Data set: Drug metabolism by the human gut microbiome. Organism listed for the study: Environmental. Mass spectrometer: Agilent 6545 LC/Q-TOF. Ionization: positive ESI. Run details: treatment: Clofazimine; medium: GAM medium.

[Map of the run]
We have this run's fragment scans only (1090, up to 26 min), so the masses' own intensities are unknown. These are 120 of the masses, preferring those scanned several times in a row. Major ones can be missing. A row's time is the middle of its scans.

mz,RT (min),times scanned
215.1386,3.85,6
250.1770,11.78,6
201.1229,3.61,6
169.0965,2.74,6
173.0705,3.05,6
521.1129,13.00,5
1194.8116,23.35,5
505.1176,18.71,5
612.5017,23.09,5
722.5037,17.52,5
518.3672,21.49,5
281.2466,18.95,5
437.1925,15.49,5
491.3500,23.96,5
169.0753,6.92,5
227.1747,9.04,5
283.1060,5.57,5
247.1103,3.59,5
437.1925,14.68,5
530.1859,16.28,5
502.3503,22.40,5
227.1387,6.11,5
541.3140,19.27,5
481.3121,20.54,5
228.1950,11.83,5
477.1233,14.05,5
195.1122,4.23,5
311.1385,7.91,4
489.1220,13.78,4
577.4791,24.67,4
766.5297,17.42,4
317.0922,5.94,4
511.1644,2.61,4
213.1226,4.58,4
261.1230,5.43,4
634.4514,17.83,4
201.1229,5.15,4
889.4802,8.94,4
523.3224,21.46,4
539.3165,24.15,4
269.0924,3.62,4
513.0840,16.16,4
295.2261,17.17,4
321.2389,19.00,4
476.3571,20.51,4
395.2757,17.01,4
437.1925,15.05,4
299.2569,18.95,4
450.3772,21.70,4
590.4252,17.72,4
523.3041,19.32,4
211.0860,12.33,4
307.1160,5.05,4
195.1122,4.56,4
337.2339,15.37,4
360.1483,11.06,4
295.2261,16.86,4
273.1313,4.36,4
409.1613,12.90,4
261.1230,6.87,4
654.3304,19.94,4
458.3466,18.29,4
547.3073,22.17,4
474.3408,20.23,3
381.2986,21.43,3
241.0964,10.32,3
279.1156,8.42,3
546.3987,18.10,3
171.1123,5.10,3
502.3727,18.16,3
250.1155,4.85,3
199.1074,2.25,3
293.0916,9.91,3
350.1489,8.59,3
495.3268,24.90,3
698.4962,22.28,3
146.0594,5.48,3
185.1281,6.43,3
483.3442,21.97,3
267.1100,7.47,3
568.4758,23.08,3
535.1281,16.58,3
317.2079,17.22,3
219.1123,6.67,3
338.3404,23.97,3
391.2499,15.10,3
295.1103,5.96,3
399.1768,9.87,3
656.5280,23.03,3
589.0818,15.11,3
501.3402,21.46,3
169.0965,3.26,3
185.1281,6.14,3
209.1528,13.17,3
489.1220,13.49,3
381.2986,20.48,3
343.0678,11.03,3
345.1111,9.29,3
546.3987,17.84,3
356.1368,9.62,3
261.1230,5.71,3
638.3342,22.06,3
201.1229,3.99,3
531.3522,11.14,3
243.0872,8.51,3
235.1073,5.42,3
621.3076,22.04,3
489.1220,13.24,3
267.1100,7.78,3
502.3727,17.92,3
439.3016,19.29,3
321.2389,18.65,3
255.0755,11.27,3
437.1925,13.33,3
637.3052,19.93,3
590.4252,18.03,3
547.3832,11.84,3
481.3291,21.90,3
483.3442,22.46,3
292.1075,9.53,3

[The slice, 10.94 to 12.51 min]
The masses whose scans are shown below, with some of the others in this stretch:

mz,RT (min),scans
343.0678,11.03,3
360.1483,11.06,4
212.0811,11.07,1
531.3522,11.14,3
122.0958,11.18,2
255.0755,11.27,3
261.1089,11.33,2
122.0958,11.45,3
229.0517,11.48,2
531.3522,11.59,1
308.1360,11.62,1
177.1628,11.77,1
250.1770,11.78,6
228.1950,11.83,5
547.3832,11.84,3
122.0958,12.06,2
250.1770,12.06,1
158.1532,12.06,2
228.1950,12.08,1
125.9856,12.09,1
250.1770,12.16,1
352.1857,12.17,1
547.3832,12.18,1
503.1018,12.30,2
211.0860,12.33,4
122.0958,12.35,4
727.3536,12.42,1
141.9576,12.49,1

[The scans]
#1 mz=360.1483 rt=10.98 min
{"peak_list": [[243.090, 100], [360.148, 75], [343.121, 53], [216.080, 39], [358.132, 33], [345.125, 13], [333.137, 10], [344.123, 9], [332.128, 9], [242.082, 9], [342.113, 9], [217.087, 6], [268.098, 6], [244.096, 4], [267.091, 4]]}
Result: Ion C25H18N3+, likely [M+H]+ of C25H17N3; structure open. (p = 0.98).
Candidates for C25H17N3 [M+H]+, with the chance of each:
  Turbomycin A, C1=Nc2ccccc2C1=C(c1c[nH]c2ccccc12)c1c[nH]c2ccccc12, p=23%
  2,3-bis(1H-indol-3-yl)quinoline, c1ccc2nc(-c3c[nH]c4ccccc34)c(-c3c[nH]c4ccccc34)cc2c1, p=11%
  2-[bis(1H-indol-2-yl)methylidene]indole, C1=c2ccccc2=NC1=C(c1cc2ccccc2[nH]1)c1cc2ccccc2[nH]1, p=5%
  something else, p=61%
Peak assignments:
  360.148 C25H18N3+ (precursor)
  343.121 C25H15N2+ (NH3 lost)
  333.137 C24H17N2+ (HCN lost)
  267.091 C19H11N2+ (C6H7N lost)
  243.090 C17H11N2+
  216.080 C16H10N+

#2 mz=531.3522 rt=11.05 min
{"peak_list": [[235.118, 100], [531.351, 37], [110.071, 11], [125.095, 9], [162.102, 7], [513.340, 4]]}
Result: Tentative formulas, best first: C29H47N4O5+ 0.51. Top candidate: [M+H]+ of C29H46N4O5. Assuming C29H47N4O5+: fragment formulas: 513.340 C29H45N4O4+, 235.118 C11H15N4O2+, 162.102 C9H12N3+, 110.071 C5H8N3+.

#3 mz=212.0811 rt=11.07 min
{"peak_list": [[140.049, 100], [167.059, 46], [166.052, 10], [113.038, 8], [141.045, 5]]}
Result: Likely 9H-Pyrido[3,4-b]indole-1-carboxamide, NC(=O)c1nccc2c1[nH]c1ccccc12 (C12H9N3O, [M+H]+). (p = 0.74).
Candidates for C12H9N3O [M+H]+, with the chance of each:
  9H-Pyrido[3,4-b]indole-1-carboxamide, NC(=O)c1nccc2c1[nH]c1ccccc12, p=74%
  something else, p=26%
Peak assignments:
  167.059 C11H7N2+ (CH3NO lost)
  166.052 C11H6N2+•
  140.049 C10H6N+ (C2H4N2O lost)
  113.038 C9H5+ (C3H5N3O lost)

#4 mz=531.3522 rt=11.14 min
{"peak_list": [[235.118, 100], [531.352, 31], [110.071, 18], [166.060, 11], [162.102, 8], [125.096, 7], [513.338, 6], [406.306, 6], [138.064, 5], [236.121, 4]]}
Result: Fragments with one fitting formula: 162.102 C9H12N3+, 110.071 C5H8N3+.

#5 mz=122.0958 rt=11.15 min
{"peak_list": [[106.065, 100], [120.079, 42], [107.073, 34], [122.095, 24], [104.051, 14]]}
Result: [M+H]+ of C8H11N; a weak lead is N,N-Dimethylaniline, CN(C)c1ccccc1 or something close to it. (p = 0.58).
Candidates for C8H11N [M+H]+, with the chance of each:
  N,N-Dimethylaniline, CN(C)c1ccccc1, p=34%
  2,4,6-Trimethylpyridine, Cc1cc(C)nc(C)c1, p=5%
  something else, p=61%
Peak assignments:
  122.095 C8H12N+ (precursor)
  107.073 C7H9N+•
  106.065 C7H8N+ (CH4 lost)

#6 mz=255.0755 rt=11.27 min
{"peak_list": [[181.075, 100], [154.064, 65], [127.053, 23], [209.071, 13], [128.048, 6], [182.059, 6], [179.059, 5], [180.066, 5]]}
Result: Ion formula C14H11N2O3+; adduct and structure open. (p = 1.00).
Peak assignments:
  209.071 C13H9N2O+ (CH2O2 lost)
  182.059 C12H8NO+ (C2H3NO2 lost)
  181.075 C12H9N2+ (C2H2O3 lost)
  179.059 C12H7N2+ (C2H4O3 lost)
  154.064 C11H8N+
  128.048 C9H6N+
  127.053 C10H7+

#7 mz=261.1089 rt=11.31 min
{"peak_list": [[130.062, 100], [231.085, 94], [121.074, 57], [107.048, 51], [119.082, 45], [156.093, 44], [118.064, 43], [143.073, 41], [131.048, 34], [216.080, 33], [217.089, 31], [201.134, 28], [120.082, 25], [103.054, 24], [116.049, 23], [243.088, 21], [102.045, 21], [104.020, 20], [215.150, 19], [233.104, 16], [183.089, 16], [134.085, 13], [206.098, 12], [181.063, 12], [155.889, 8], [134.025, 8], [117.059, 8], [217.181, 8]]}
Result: Fragments with one fitting formula: 107.048 C7H7O+, 103.054 C8H7+.

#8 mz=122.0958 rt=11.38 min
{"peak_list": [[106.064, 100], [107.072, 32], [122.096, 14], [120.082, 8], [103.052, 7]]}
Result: [M+H]+ of C8H11N; a weak lead is N,N-Dimethylaniline, CN(C)c1ccccc1 or something close to it. (p = 0.58). Class: Pyridines and derivatives.
Candidates for C8H11N [M+H]+, with the chance of each:
  N,N-Dimethylaniline, CN(C)c1ccccc1, p=34%
  2,4,6-Trimethylpyridine, Cc1cc(C)nc(C)c1, p=5%
  something else, p=61%
Peak assignments:
  122.096 C8H12N+ (precursor)
  107.072 C7H9N+•
  106.064 C7H8N+ (CH4 lost)

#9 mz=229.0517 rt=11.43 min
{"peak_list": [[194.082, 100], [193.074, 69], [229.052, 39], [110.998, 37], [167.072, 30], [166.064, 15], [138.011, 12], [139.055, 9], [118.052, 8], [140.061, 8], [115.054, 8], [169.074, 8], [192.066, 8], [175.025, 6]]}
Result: Mass differences fit HCl to 193.074. Fragments with one fitting formula: 115.054 C9H7+.

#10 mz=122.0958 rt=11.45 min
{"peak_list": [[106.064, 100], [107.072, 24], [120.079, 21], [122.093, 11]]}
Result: [M+H]+ of C8H11N; best candidate, uncertain: N,N-Dimethylaniline, CN(C)c1ccccc1. (p = 0.54). Class: Pyridines and derivatives. This scan alone may not settle the call.
Candidates for C8H11N [M+H]+, with the chance of each:
  N,N-Dimethylaniline, CN(C)c1ccccc1, p=54%
  2,4,6-Trimethylpyridine, Cc1cc(C)nc(C)c1, p=5%
  something else, p=41%
Peak assignments:
  107.072 C7H9N+•
  106.064 C7H8N+ (CH4 lost)

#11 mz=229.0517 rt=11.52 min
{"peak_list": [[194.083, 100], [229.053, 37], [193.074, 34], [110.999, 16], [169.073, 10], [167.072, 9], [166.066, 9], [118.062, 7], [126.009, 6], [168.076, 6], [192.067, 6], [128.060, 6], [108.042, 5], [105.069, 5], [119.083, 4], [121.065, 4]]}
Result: Ion C13H10ClN2+, likely [M+H]+ of C13H9ClN2; structure open. (p = 0.75).
Peak assignments:
  229.053 C13H10ClN2+ (precursor)
  194.083 C13H10N2+•
  126.009 C6H5ClN+
  110.999 C6H4Cl+

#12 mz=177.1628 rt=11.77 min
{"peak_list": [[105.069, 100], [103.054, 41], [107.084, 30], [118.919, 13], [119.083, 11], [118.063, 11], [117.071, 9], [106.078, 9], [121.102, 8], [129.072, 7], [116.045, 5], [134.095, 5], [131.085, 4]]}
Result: Tentative composition C13H21+. This scan alone may not settle the call. (p = 0.66).
Peak assignments:
  107.084 C8H11+ (C5H10 lost)
  105.069 C8H9+ (C5H12 lost)

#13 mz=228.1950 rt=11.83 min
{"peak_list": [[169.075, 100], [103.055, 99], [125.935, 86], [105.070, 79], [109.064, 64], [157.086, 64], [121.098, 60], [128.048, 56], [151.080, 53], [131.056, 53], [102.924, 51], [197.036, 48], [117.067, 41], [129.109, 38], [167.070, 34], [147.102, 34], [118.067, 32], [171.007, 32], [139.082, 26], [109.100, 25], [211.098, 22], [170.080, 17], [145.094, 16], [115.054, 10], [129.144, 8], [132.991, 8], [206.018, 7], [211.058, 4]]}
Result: Tentative composition C13H26NO2+. Much of the strong signal is not assigned to this ion.

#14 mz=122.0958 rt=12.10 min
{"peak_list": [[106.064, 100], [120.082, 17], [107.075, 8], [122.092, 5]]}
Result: [M+H]+ of C8H11N; a weak lead is N,N-Dimethylaniline, CN(C)c1ccccc1 or something close to it. (p = 0.57). Class: Pyridines and derivatives.
Candidates for C8H11N [M+H]+, with the chance of each:
  N,N-Dimethylaniline, CN(C)c1ccccc1, p=33%
  2,4,6-Trimethylpyridine, Cc1cc(C)nc(C)c1, p=5%
  something else, p=62%
Peak assignments:
  106.064 C7H8N+ (CH4 lost)

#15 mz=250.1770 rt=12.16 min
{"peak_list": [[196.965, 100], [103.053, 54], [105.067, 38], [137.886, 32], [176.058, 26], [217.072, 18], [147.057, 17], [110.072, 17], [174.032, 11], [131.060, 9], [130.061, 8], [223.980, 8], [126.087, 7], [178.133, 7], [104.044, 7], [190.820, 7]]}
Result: Tentative composition C13H25NNaO2+. Another ion of the same compound would help confirm this. Much of the strong signal is not assigned to this ion.

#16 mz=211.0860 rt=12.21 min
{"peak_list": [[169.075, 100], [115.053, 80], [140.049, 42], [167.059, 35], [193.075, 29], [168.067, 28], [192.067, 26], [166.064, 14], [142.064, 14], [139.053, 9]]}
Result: [M+H]+ of C13H10N2O; a weak lead is 1-acetyl beta carboline, CC(=O)c1nccc2c1[nH]c1ccccc12 or something close to it. (p = 0.58).
Candidates for C13H10N2O [M+H]+, with the chance of each:
  1-acetyl beta carboline, CC(=O)c1nccc2c1[nH]c1ccccc12, p=32%
  1-(1H-perimidin-2-yl)ethanone, CC(=O)C1=Nc2cccc3cccc(c23)N1, p=6%
  1-(9H-pyrido[3,4-b]indol-4-yl)ethanone, CC(=O)c1cncc2[nH]c3ccccc3c12, p=3%
  something else, p=59%
Peak assignments:
  193.075 C13H9N2+ (H2O lost)
  192.067 C13H8N2+•
  169.075 C11H9N2+ (C2H2O lost)
  168.067 C11H8N2+•
  167.059 C11H7N2+ (C2H4O lost)
  166.064 C12H8N+ (CH3NO lost)
  142.064 C10H8N+ (C3H3NO lost)
  140.049 C10H6N+ (C3H5NO lost)
  139.053 C11H7+ (C2H4N2O lost)
  115.053 C9H7+ (C4H4N2O lost)

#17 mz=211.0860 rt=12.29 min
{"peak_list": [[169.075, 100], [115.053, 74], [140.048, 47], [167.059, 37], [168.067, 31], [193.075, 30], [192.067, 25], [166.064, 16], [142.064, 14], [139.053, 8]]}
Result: [M+H]+ of C13H10N2O; a weak lead is 1-acetyl beta carboline, CC(=O)c1nccc2c1[nH]c1ccccc12 or something close to it. (p = 0.58).
Candidates for C13H10N2O [M+H]+, with the chance of each:
  1-acetyl beta carboline, CC(=O)c1nccc2c1[nH]c1ccccc12, p=32%
  1-(1H-perimidin-2-yl)ethanone, CC(=O)C1=Nc2cccc3cccc(c23)N1, p=6%
  1-(9H-pyrido[3,4-b]indol-4-yl)ethanone, CC(=O)c1cncc2[nH]c3ccccc3c12, p=3%
  something else, p=59%
Peak assignments:
  193.075 C13H9N2+ (H2O lost)
  192.067 C13H8N2+•
  169.075 C11H9N2+ (C2H2O lost)
  168.067 C11H8N2+•
  167.059 C11H7N2+ (C2H4O lost)
  166.064 C12H8N+ (CH3NO lost)
  142.064 C10H8N+ (C3H3NO lost)
  140.048 C10H6N+ (C3H5NO lost)
  139.053 C11H7+ (C2H4N2O lost)
  115.053 C9H7+ (C4H4N2O lost)

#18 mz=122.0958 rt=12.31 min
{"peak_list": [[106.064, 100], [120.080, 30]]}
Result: Tentative composition C8H12N+. The call may need more than this one scan. (p = 0.82).
Candidates for C8H11N [M+H]+, with the chance of each:
  2,4,6-Trimethylpyridine, Cc1cc(C)nc(C)c1, p=17%
  2,4,5-trimethylpyridine, Cc1cc(C)c(C)cn1, p=3%
  something else, p=80%
Peak assignments:
  106.064 C7H8N+ (CH4 lost)

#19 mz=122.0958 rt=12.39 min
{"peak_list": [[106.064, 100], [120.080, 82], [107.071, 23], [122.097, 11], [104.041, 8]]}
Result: [M+H]+ of C8H11N; a weak lead is N,N-Dimethylaniline, CN(C)c1ccccc1 or something close to it.

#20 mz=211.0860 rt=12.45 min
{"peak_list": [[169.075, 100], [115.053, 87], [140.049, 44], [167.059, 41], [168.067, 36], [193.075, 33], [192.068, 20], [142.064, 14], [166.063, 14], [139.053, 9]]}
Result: [M+H]+ of C13H10N2O; a weak lead is 1-acetyl beta carboline, CC(=O)c1nccc2c1[nH]c1ccccc12 or something close to it. (p = 0.58).
Candidates for C13H10N2O [M+H]+, with the chance of each:
  1-acetyl beta carboline, CC(=O)c1nccc2c1[nH]c1ccccc12, p=32%
  1-(1H-perimidin-2-yl)ethanone, CC(=O)C1=Nc2cccc3cccc(c23)N1, p=6%
  1-(9H-pyrido[3,4-b]indol-4-yl)ethanone, CC(=O)c1cncc2[nH]c3ccccc3c12, p=3%
  something else, p=59%
Peak assignments:
  193.075 C13H9N2+ (H2O lost)
  192.068 C13H8N2+•
  169.075 C11H9N2+ (C2H2O lost)
  168.067 C11H8N2+•
  167.059 C11H7N2+ (C2H4O lost)
  142.064 C10H8N+ (C3H3NO lost)
  140.049 C10H6N+ (C3H5NO lost)
  115.053 C9H7+ (C4H4N2O lost)

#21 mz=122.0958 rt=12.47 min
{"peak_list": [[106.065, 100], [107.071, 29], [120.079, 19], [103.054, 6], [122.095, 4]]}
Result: Tentative composition C8H12N+. The call may need more than this one scan. (p = 0.80).
Candidates for C8H11N [M+H]+, with the chance of each:
  2,4,6-Trimethylpyridine, Cc1cc(C)nc(C)c1, p=17%
  2,4,5-trimethylpyridine, Cc1cc(C)c(C)cn1, p=3%
  something else, p=80%
Peak assignments:
  122.095 C8H12N+ (precursor)
  106.065 C7H8N+ (CH4 lost)

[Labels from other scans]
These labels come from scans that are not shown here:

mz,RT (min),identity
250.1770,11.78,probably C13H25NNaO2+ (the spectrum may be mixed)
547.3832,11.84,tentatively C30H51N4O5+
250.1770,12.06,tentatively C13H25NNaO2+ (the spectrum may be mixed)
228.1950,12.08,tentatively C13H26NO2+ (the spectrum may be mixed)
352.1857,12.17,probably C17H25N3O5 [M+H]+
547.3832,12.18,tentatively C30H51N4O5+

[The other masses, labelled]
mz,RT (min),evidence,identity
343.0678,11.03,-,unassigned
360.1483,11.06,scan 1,probably C25H17N3 [M+H]+
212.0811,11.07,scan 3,"likely 9H-Pyrido[3,4-b]indole-1-carboxamide, C12H9N3O [M+H]+"
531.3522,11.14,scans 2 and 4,unassigned
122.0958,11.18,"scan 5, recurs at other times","tentatively N,N-Dimethylaniline or an isomer, C8H11N [M+H]+, usually a lab contaminant (perhaps background, or a peak's tail)"
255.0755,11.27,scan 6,C14H11N2O3+
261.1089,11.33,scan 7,unassigned
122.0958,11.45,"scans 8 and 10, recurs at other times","tentatively N,N-Dimethylaniline or an isomer, C8H11N [M+H]+, usually a lab contaminant (perhaps background, or a peak's tail)"
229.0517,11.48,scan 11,probably C13H9ClN2 [M+H]+
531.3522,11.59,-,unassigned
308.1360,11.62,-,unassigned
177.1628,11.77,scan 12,tentatively C13H21+
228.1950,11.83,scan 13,tentatively C13H26NO2+ (the spectrum may be mixed)
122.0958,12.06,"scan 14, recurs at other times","tentatively N,N-Dimethylaniline or an isomer, C8H11N [M+H]+, usually a lab contaminant (perhaps background, or a peak's tail)"
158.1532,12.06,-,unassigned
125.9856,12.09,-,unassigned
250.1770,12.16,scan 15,tentatively C13H25NNaO2+ (the spectrum may be mixed)
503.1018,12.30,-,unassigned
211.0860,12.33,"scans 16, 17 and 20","tentatively 1-acetyl beta carboline or an isomer, C13H10N2O [M+H]+"
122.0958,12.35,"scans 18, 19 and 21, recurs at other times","tentatively N,N-Dimethylaniline or an isomer, C8H11N [M+H]+, usually a lab contaminant (perhaps background, or a peak's tail)"
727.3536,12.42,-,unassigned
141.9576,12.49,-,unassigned